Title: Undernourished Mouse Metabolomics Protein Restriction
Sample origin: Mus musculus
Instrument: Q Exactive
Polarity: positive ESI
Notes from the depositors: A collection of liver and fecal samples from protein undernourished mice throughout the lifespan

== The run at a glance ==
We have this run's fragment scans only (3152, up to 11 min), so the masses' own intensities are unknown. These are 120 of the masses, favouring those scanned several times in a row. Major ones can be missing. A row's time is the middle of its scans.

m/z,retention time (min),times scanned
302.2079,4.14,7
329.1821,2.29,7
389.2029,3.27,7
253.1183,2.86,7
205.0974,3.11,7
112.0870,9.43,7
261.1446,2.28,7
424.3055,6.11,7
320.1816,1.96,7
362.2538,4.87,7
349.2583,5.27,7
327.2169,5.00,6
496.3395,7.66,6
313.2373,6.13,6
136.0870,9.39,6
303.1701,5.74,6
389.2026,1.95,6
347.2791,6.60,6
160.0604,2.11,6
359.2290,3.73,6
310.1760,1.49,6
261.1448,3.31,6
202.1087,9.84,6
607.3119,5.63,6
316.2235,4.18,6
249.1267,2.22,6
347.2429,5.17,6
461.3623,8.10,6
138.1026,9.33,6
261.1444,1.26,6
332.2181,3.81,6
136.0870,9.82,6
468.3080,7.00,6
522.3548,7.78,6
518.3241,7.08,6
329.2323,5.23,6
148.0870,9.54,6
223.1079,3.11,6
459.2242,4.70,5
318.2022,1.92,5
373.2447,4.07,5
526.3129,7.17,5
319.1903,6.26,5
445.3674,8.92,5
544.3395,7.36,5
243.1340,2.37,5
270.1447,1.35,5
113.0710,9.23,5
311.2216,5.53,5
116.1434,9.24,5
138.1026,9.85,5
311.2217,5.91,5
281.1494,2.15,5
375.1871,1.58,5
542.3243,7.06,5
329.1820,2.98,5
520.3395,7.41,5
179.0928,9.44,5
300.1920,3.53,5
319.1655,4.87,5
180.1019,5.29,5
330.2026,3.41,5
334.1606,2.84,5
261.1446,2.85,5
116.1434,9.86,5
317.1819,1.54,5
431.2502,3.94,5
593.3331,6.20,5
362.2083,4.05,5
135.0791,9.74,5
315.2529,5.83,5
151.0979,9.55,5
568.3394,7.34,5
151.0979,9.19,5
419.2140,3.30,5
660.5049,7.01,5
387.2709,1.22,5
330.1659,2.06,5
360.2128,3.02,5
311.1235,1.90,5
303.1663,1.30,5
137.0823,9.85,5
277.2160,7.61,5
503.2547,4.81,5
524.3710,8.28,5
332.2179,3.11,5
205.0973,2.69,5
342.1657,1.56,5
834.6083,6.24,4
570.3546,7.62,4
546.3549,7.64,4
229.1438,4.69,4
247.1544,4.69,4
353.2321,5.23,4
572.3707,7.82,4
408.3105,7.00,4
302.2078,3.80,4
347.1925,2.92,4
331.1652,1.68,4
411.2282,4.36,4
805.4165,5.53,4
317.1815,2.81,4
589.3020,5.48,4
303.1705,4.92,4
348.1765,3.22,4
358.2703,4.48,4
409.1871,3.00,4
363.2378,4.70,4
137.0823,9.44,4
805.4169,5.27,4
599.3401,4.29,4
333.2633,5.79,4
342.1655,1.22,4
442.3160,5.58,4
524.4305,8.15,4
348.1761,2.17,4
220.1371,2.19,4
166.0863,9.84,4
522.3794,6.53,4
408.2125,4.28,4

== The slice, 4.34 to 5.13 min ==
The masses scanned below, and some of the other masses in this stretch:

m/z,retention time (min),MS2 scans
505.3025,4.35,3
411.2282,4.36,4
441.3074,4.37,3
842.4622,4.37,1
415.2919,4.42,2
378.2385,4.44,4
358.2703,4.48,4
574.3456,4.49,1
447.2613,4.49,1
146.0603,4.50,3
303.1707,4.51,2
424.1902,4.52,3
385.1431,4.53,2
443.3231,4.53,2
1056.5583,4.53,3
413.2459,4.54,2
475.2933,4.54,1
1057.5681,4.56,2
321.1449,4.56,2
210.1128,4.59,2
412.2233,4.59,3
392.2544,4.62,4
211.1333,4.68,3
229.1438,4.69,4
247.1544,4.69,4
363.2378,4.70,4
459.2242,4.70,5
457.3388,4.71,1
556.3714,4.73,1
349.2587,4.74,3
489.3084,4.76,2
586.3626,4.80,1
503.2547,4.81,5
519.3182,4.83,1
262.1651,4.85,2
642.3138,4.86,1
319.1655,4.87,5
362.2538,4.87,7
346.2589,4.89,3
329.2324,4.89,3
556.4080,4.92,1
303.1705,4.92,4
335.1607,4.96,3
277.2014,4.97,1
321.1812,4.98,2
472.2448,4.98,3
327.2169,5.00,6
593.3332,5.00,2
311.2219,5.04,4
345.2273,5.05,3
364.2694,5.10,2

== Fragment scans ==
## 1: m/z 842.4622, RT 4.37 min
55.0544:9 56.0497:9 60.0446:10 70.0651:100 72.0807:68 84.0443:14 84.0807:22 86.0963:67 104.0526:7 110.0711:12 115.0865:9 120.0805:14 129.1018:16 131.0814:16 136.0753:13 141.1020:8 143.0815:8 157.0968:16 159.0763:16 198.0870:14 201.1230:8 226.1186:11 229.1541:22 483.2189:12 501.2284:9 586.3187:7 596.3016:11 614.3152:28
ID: Ion formula probably C37H64N9O13+. (p = 0.56).
Peaks:
  229.1541 C11H21N2O3+
  226.1186 C10H16N3O3+
  201.1230 C9H17N2O3+
  198.0870 C8H12N3O3+
  159.0763 C6H11N2O3+
  157.0968 C7H13N2O2+
  143.0815 C6H11N2O2+
  141.1020 C7H13N2O+
  136.0753 C8H10NO+
  131.0814 C5H11N2O2+
  129.1018 C6H13N2O+
  120.0805 C8H10N+
  115.0865 C5H11N2O+
  110.0711 C5H8N3+
  86.0963 C5H12N+
  84.0807 C5H10N+
  84.0443 C4H6NO+
  72.0807 C4H10N+
  70.0651 C4H8N+
  60.0446 C2H6NO+
  56.0497 C3H6N+
  55.0544 C4H7+

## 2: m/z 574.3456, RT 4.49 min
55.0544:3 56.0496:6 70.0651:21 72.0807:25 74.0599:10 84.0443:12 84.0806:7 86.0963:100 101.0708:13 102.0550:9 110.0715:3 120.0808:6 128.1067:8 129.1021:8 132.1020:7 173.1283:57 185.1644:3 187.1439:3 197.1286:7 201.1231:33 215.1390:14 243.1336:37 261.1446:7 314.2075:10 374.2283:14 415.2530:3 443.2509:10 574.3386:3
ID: Ion C26H48N5O9+, likely [M+H]+ of C26H47N5O9; structure open. (p = 0.91).
Peaks:
  574.3386 C26H48N5O9+ precursor
  374.2283 C17H32N3O6+
  314.2075 C15H28N3O4+
  261.1446 C11H21N2O5+
  243.1336 C11H19N2O4+
  215.1390 C10H19N2O3+
  201.1231 C9H17N2O3+
  197.1286 C10H17N2O2+
  173.1283 C8H17N2O2+
  132.1020 C6H14NO2+
  129.1021 C6H13N2O+
  128.1067 C7H14NO+
  120.0808 C8H10N+
  102.0550 C4H8NO2+
  101.0708 C4H9N2O+
  86.0963 C5H12N+
  84.0806 C5H10N+
  84.0443 C4H6NO+
  74.0599 C3H8NO+
  72.0807 C4H10N+
  70.0651 C4H8N+
  56.0496 C3H6N+

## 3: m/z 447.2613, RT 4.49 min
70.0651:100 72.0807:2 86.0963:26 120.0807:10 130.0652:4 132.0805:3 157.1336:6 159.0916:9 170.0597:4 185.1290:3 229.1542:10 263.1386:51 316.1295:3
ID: Ion C23H35N4O5+, likely [M+H]+ of C23H34N4O5; structure open. (p = 0.98).
Peaks:
  263.1386 C14H19N2O3+ (C9H16N2O2 lost)
  229.1542 C11H21N2O3+
  170.0597 C11H8NO+
  159.0916 C10H11N2+
  157.1336 C8H17N2O+
  130.0652 C9H8N+
  120.0807 C8H10N+
  86.0963 C5H12N+
  70.0651 C4H8N+

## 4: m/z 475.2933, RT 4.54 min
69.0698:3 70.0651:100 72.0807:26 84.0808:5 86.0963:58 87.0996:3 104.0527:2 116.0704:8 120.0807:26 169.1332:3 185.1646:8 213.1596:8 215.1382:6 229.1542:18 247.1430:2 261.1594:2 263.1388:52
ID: Small ions: 120.0807 C8H10N+, 116.0704 C5H10NO2+, 86.0963 C5H12N+, 84.0808 C5H10N+, 72.0807 C4H10N+, 70.0651 C4H8N+. Commonly read as 120.0807 (phenylalanine immonium), 86.0963 (leucine or isoleucine immonium), 70.0651 (proline immonium), though other structures fit.

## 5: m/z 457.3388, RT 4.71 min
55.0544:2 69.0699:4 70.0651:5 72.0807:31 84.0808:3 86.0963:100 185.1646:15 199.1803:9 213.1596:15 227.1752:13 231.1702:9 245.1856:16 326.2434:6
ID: Ion C23H45N4O5+, likely [M+H]+ of C23H44N4O5; structure open. (p = 0.99).
Peaks:
  326.2434 C17H32N3O3+ (C6H13NO2 lost)
  245.1856 C12H25N2O3+
  231.1702 C11H23N2O3+
  227.1752 C12H23N2O2+
  213.1596 C11H21N2O2+
  199.1803 C11H23N2O+
  185.1646 C10H21N2O+
  86.0963 C5H12N+
  72.0807 C4H10N+
  70.0651 C4H8N+
  69.0699 C5H9+

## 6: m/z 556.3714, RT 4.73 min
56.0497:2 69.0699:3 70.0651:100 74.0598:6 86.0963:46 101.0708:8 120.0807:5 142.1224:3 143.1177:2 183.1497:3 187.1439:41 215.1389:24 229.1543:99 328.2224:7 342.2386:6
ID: Ion C27H50N5O7+, likely [M+H]+ of C27H49N5O7; structure open. (p = 0.99). Class: Polypeptides.
Peaks:
  342.2386 C17H32N3O4+
  328.2224 C16H30N3O4+
  229.1543 C11H21N2O3+
  215.1389 C10H19N2O3+
  187.1439 C9H19N2O2+
  120.0807 C8H10N+
  101.0708 C4H9N2O+
  86.0963 C5H12N+
  74.0598 C3H8NO+
  70.0651 C4H8N+

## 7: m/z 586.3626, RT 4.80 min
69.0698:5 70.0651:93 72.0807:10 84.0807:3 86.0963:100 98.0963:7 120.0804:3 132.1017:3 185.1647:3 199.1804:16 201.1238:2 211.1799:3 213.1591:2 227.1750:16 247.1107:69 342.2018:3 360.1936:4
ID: Ion C28H52N5O6S+, likely [M+H]+ of C28H51N5O6S; structure open. (p = 0.98). Class: Polypeptides.
Peaks:
  227.1750 C12H23N2O2+
  199.1804 C11H23N2O+
  98.0963 C6H12N+
  86.0963 C5H12N+
  72.0807 C4H10N+
  70.0651 C4H8N+
  69.0698 C5H9+

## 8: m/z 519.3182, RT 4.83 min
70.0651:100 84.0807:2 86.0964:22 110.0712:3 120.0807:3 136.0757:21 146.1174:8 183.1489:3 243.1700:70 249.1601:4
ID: Ion formula C27H43N4O6+; adduct and structure open. (p = 0.97). Class: Polypeptides.
Peaks:
  249.1601 C14H21N2O2+
  243.1700 C12H23N2O3+
  146.1174 C7H16NO2+
  136.0757 C8H10NO+
  86.0964 C5H12N+
  70.0651 C4H8N+

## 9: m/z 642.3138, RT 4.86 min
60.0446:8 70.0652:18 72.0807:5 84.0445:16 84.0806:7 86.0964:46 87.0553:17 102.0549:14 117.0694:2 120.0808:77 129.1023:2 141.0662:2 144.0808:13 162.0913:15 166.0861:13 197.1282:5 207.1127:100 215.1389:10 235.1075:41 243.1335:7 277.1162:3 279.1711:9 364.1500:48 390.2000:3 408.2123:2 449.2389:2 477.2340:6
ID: Ion C32H44N5O9+, likely [M+H]+ of C32H43N5O9; structure open. (p = 0.99).
Peaks:
  477.2340 C23H33N4O7+ (C9H11NO2 lost)
  364.1500 C17H22N3O6+
  279.1711 C15H23N2O3+
  243.1335 C11H19N2O4+
  235.1075 C12H15N2O3+
  215.1389 C10H19N2O3+
  207.1127 C11H15N2O2+
  197.1282 C10H17N2O2+
  166.0861 C9H12NO2+
  162.0913 C10H12NO+
  144.0808 C10H10N+
  120.0808 C8H10N+
  102.0549 C4H8NO2+
  87.0553 C3H7N2O+
  86.0964 C5H12N+
  84.0806 C5H10N+
  84.0445 C4H6NO+
  72.0807 C4H10N+
  70.0652 C4H8N+
  60.0446 C2H6NO+

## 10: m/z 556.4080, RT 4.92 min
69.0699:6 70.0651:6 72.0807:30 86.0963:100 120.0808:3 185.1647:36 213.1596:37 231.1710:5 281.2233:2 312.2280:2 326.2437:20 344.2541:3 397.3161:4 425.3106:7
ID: Ion C28H54N5O6+, likely [M+H]+ of C28H53N5O6; structure open. (p = 0.99).
Peaks:
  425.3106 C22H41N4O4+ (C6H13NO2 lost)
  326.2437 C17H32N3O3+
  231.1710 C11H23N2O3+
  213.1596 C11H21N2O2+
  185.1647 C10H21N2O+
  86.0963 C5H12N+
  72.0807 C4H10N+
  70.0651 C4H8N+
  69.0699 C5H9+

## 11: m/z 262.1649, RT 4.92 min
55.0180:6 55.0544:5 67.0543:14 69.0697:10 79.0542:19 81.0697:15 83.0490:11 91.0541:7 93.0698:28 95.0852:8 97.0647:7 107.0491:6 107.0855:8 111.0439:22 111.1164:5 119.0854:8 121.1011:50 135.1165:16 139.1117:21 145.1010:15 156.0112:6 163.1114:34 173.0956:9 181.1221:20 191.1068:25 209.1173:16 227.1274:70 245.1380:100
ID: Level 3: related to the [M+H]+ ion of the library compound, NC(CCCCCC(=O)O)CCCCC(=O)O, with +O (+15.9949 Da). Ion C12H24NO5+, neutral C12H23NO5. The formula is firmer than the structure.
Peaks:
  245.1380 C12H21O5+ (NH3 lost)
  227.1274 C12H19O4+ (H2O + NH3 lost)
  209.1173 C12H17O3+ (2 H2O + NH3 lost)
  191.1068 C12H15O2+
  181.1221 C11H17O2+
  173.0956 C12H13O+
  163.1114 C11H15O+
  139.1117 C9H15O+ (C3H9NO4 lost)
  121.1011 C9H13+
  119.0854 C9H11+
  111.0439 C6H7O2+
  107.0855 C8H11+
  107.0491 C7H7O+
  97.0647 C6H9O+ (C6H15NO4 lost)
  95.0852 C7H11+ (C5H13NO5 lost)
  93.0698 C7H9+
  91.0541 C7H7+
  83.0490 C5H7O+ (C7H17NO4 lost)
  81.0697 C6H9+ (C6H15NO5 lost)
  79.0542 C6H7+
  69.0697 C5H9+ (C7H15NO5 lost)
  67.0543 C5H7+ (C7H17NO5 lost)

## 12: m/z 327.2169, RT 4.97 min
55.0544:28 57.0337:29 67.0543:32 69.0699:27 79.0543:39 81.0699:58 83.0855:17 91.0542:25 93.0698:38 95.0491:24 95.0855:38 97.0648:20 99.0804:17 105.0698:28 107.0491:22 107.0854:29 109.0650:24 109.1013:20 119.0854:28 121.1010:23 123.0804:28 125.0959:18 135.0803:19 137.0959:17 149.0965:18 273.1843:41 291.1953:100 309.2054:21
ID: Ion formula C18H31O5+; adduct and structure open. (p = 1.00).
Peaks:
  309.2054 C18H29O4+ (H2O lost)
  291.1953 C18H27O3+ (2 H2O lost)
  273.1843 C18H25O2+ (3 H2O lost)
  149.0965 C10H13O+ (C8H18O4 lost)
  137.0959 C9H13O+ (C9H18O4 lost)
  135.0803 C9H11O+ (C9H20O4 lost)
  125.0959 C8H13O+
  123.0804 C8H11O+
  121.1010 C9H13+
  119.0854 C9H11+
  109.1013 C8H13+
  109.0650 C7H9O+
  107.0854 C8H11+
  107.0491 C7H7O+
  105.0698 C8H9+
  99.0804 C6H11O+
  97.0648 C6H9O+
  95.0855 C7H11+
  95.0491 C6H7O+
  93.0698 C7H9+
  91.0542 C7H7+
  83.0855 C6H11+
  81.0699 C6H9+
  79.0543 C6H7+
  69.0699 C5H9+
  67.0543 C5H7+
  57.0337 C3H5O+
  55.0544 C4H7+

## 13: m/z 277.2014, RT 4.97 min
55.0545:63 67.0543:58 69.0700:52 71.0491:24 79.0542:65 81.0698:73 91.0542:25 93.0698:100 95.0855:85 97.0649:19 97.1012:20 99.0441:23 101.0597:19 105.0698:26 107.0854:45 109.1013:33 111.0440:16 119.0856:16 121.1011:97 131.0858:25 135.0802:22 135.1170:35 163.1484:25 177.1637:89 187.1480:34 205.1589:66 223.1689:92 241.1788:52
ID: Ion C14H29O5+, likely [M+H]+ of C14H28O5; structure open. (p = 0.99).
Peaks:
  241.1788 C14H25O3+ (2 H2O lost)
  223.1689 C14H23O2+ (3 H2O lost)
  205.1589 C14H21O+
  187.1480 C14H19+
  177.1637 C13H21+
  163.1484 C12H19+
  135.1170 C10H15+
  135.0802 C9H11O+
  131.0858 C10H11+
  121.1011 C9H13+
  119.0856 C9H11+
  111.0440 C6H7O2+
  109.1013 C8H13+
  107.0854 C8H11+
  105.0698 C8H9+
  101.0597 C5H9O2+ (C9H20O3 lost)
  99.0441 C5H7O2+
  97.1012 C7H13+ (C7H16O5 lost)
  97.0649 C6H9O+
  95.0855 C7H11+
  93.0698 C7H9+
  91.0542 C7H7+
  81.0698 C6H9+
  79.0542 C6H7+
  71.0491 C4H7O+
  69.0700 C5H9+
  67.0543 C5H7+
  55.0545 C4H7+

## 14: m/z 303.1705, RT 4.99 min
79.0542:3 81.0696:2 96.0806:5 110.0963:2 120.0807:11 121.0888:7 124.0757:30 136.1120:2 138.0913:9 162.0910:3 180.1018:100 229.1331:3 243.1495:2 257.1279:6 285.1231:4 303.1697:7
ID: Ion formula C17H23N2O3+; adduct and structure open. Possibly formed in the source. (p = 0.99).
Peaks:
  303.1697 C17H23N2O3+ precursor
  257.1279 C15H17N2O2+ (C2H6O lost)
  180.1018 C10H14NO2+ (C7H9NO lost)
  138.0913 C8H12NO+ (C9H11NO2 lost)
  124.0757 C7H10NO+ (C10H13NO2 lost)
  120.0807 C8H10N+ (C9H13NO3 lost)
  96.0806 C6H10N+

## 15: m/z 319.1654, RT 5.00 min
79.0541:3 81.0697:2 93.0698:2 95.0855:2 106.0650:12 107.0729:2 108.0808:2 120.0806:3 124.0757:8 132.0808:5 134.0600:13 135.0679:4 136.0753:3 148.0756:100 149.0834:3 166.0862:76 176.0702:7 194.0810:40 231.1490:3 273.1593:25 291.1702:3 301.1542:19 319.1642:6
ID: Ion C17H23N2O4+, likely [M+H]+ of C17H22N2O4; structure open. (p = 0.86).
Peaks:
  319.1642 C17H23N2O4+ precursor
  301.1542 C17H21N2O3+ (H2O lost)
  273.1593 C16H21N2O2+ (CH2O2 lost)
  194.0810 C10H12NO3+ (C7H11NO lost)
  176.0702 C10H10NO2+ (C7H13NO2 lost)
  166.0862 C9H12NO2+ (C8H11NO2 lost)
  148.0756 C9H10NO+ (C8H13NO3 lost)
  134.0600 C8H8NO+ (C9H15NO3 lost)
  132.0808 C9H10N+ (C8H13NO4 lost)
  124.0757 C7H10NO+ (C10H13NO3 lost)
  106.0650 C7H8N+

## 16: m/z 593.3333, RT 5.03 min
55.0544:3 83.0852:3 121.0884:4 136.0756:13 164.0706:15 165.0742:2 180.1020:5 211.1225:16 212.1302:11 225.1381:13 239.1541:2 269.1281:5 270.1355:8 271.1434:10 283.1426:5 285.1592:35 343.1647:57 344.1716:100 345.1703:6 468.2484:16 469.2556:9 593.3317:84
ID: Ion formula C31H46N4NaO6+; adduct and structure open. Another ion of the same compound would help confirm this. (p = 0.92).
Peaks:
  593.3317 C31H46N4NaO6+ precursor
  469.2556 C26H38NaO6+ (C5H8N4 lost)
  344.1716 C20H23N3NaO+
  343.1647 C19H23N2O4+
  285.1592 C17H21N2O2+
  271.1434 C16H19N2O2+
  269.1281 C16H17N2O2+
  225.1381 C15H17N2+
  212.1302 C14H16N2+•
  211.1225 C14H15N2+
  180.1020 C10H14NO2+
  164.0706 C9H10NO2+
  136.0756 C8H10NO+

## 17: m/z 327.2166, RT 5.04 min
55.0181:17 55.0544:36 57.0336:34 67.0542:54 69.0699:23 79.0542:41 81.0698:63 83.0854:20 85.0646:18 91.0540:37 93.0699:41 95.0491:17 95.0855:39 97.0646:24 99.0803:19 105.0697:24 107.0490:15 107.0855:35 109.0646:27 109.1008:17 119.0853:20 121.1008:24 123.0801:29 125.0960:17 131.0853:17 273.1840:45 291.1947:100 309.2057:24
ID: Ion formula C18H31O5+; adduct and structure open. (p = 1.00).
Peaks:
  309.2057 C18H29O4+ (H2O lost)
  291.1947 C18H27O3+ (2 H2O lost)
  273.1840 C18H25O2+ (3 H2O lost)
  131.0853 C10H11+
  125.0960 C8H13O+
  123.0801 C8H11O+
  121.1008 C9H13+
  119.0853 C9H11+
  109.1008 C8H13+
  109.0646 C7H9O+
  107.0855 C8H11+
  107.0490 C7H7O+
  105.0697 C8H9+
  99.0803 C6H11O+
  97.0646 C6H9O+
  95.0855 C7H11+
  95.0491 C6H7O+
  93.0699 C7H9+
  91.0540 C7H7+
  85.0646 C5H9O+
  83.0854 C6H11+
  81.0698 C6H9+
  79.0542 C6H7+
  69.0699 C5H9+
  67.0542 C5H7+
  57.0336 C3H5O+
  55.0544 C4H7+
  55.0181 C3H3O+

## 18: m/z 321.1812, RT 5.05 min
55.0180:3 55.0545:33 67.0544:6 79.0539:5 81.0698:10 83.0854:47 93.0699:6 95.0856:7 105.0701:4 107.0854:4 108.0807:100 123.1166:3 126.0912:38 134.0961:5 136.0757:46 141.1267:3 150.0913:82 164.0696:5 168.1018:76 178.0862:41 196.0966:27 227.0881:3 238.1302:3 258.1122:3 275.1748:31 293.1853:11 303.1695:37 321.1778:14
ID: Ion C17H25N2O4+, likely [M+H]+ of C17H24N2O4; structure open. (p = 0.89).
Peaks:
  321.1778 C17H25N2O4+ precursor
  303.1695 C17H23N2O3+ (H2O lost)
  293.1853 C16H25N2O3+ (CO lost)
  275.1748 C16H23N2O2+ (CH2O2 lost)
  196.0966 C10H14NO3+ (C7H11NO lost)
  178.0862 C10H12NO2+ (C7H13NO2 lost)
  168.1018 C9H14NO2+ (C8H11NO2 lost)
  164.0696 C9H10NO2+ (C8H15NO2 lost)
  150.0913 C9H12NO+ (C8H13NO3 lost)
  136.0757 C8H10NO+ (C9H15NO3 lost)
  134.0961 C9H12N+ (C8H13NO4 lost)
  126.0912 C7H12NO+ (C10H13NO3 lost)
  108.0807 C7H10N+
  105.0701 C8H9+
  95.0856 C7H11+
  93.0699 C7H9+
  83.0854 C6H11+
  81.0698 C6H9+
  79.0539 C6H7+
  67.0544 C5H7+
  55.0545 C4H7+

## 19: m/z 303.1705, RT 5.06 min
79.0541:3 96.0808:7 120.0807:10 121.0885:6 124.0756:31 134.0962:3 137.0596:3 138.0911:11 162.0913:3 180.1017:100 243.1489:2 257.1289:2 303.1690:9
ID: Ion formula C17H23N2O3+; adduct and structure open. Possibly formed in the source. (p = 0.99).
Peaks:
  303.1690 C17H23N2O3+ precursor
  180.1017 C10H14NO2+ (C7H9NO lost)
  138.0911 C8H12NO+ (C9H11NO2 lost)
  124.0756 C7H10NO+ (C10H13NO2 lost)
  120.0807 C8H10N+ (C9H13NO3 lost)
  96.0808 C6H10N+

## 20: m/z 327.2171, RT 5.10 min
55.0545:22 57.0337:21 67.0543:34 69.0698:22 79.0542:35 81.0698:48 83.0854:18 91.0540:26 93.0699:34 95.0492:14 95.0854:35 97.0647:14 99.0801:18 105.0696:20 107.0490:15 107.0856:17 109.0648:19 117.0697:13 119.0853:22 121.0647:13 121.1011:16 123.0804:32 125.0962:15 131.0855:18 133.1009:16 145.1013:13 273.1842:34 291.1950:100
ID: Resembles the [M+H-H2O]+ spectrum of FA 18:2;O3 (m/z 311.2217); the precursor differs by +O. Ion formula C18H31O5+. Likely change: an extra oxygen (hydroxylated or oxidized form). The formula is firmer than the structure.
Peaks:
  291.1950 C18H27O3+ (2 H2O lost)
  273.1842 C18H25O2+ (3 H2O lost)
  145.1013 C11H13+
  133.1009 C10H13+ (C8H18O5 lost)
  131.0855 C10H11+
  125.0962 C8H13O+
  123.0804 C8H11O+
  121.1011 C9H13+
  121.0647 C8H9O+
  119.0853 C9H11+
  117.0697 C9H9+
  109.0648 C7H9O+
  107.0856 C8H11+
  107.0490 C7H7O+
  105.0696 C8H9+
  99.0801 C6H11O+
  97.0647 C6H9O+
  95.0854 C7H11+
  95.0492 C6H7O+
  93.0699 C7H9+
  91.0540 C7H7+
  83.0854 C6H11+
  81.0698 C6H9+
  79.0542 C6H7+
  69.0698 C5H9+
  67.0543 C5H7+
  55.0545 C4H7+

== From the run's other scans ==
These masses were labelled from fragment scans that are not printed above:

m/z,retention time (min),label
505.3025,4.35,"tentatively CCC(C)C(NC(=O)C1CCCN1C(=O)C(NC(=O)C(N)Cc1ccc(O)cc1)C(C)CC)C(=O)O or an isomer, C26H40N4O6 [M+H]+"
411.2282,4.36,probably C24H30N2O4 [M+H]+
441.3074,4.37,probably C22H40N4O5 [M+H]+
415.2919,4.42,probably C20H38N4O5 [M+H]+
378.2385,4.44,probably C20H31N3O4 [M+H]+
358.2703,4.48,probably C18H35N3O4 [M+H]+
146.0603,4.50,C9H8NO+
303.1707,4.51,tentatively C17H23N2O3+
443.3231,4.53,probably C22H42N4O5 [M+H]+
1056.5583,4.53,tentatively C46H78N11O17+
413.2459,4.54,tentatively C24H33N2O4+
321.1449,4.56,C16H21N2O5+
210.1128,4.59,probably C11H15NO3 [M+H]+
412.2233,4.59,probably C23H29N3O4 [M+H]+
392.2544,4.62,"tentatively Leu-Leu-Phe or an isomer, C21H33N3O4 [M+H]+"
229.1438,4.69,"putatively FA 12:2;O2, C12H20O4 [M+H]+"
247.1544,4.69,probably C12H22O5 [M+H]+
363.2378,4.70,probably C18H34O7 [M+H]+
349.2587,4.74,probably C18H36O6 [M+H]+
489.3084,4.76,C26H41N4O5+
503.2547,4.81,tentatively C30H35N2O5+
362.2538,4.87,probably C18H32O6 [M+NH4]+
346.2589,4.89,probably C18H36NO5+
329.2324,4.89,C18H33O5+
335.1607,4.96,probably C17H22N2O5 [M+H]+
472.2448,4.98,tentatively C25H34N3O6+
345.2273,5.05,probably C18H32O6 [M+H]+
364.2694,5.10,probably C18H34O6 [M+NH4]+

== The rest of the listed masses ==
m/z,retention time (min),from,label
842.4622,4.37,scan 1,tentatively C37H64N9O13+
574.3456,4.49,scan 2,probably C26H47N5O9 [M+H]+
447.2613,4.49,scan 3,probably C23H34N4O5 [M+H]+
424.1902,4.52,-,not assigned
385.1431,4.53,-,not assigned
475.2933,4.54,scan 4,not assigned
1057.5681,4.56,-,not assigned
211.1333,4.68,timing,probably [M+H-H2O]+ of the molecule that gives 229.1438 (putatively FA 12:2;O2)
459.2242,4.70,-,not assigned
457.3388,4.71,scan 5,probably C23H44N4O5 [M+H]+
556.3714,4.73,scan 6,probably C27H49N5O7 [M+H]+
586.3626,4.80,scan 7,probably C28H51N5O6S [M+H]+
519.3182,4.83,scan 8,C27H43N4O6+
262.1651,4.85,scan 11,probably C12H23NO5 [M+H]+
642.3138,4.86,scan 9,probably C32H43N5O9 [M+H]+
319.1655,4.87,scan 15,probably C17H22N2O4 [M+H]+
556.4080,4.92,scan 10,probably C28H53N5O6 [M+H]+
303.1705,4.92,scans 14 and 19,C17H23N2O3+
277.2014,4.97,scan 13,probably C14H28O5 [M+H]+
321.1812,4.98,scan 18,probably C17H24N2O4 [M+H]+
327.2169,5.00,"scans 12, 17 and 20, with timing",probably [M+H-H2O]+ of the molecule that gives 345.2273 (C18H32O6)
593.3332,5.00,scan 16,probably C31H46N4NaO6+
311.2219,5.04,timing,probably [M+H-2H2O]+ of the molecule that gives 364.2694 (C18H34O6)

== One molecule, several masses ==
- At 4.69 min, 2 masses probably come from one molecule, putatively FA 12:2;O2 (C12H20O4): 229.1438 [M+H]+ and 211.1333 [M+H-H2O]+.
- At 5.05 min, 2 masses probably come from one molecule, C18H32O6: 345.2273 [M+H]+ and 327.2169 [M+H-H2O]+.
- At 5.10 min, 2 masses probably come from one molecule, C18H34O6: 364.2694 [M+NH4]+ and 311.2219 [M+H-2H2O]+.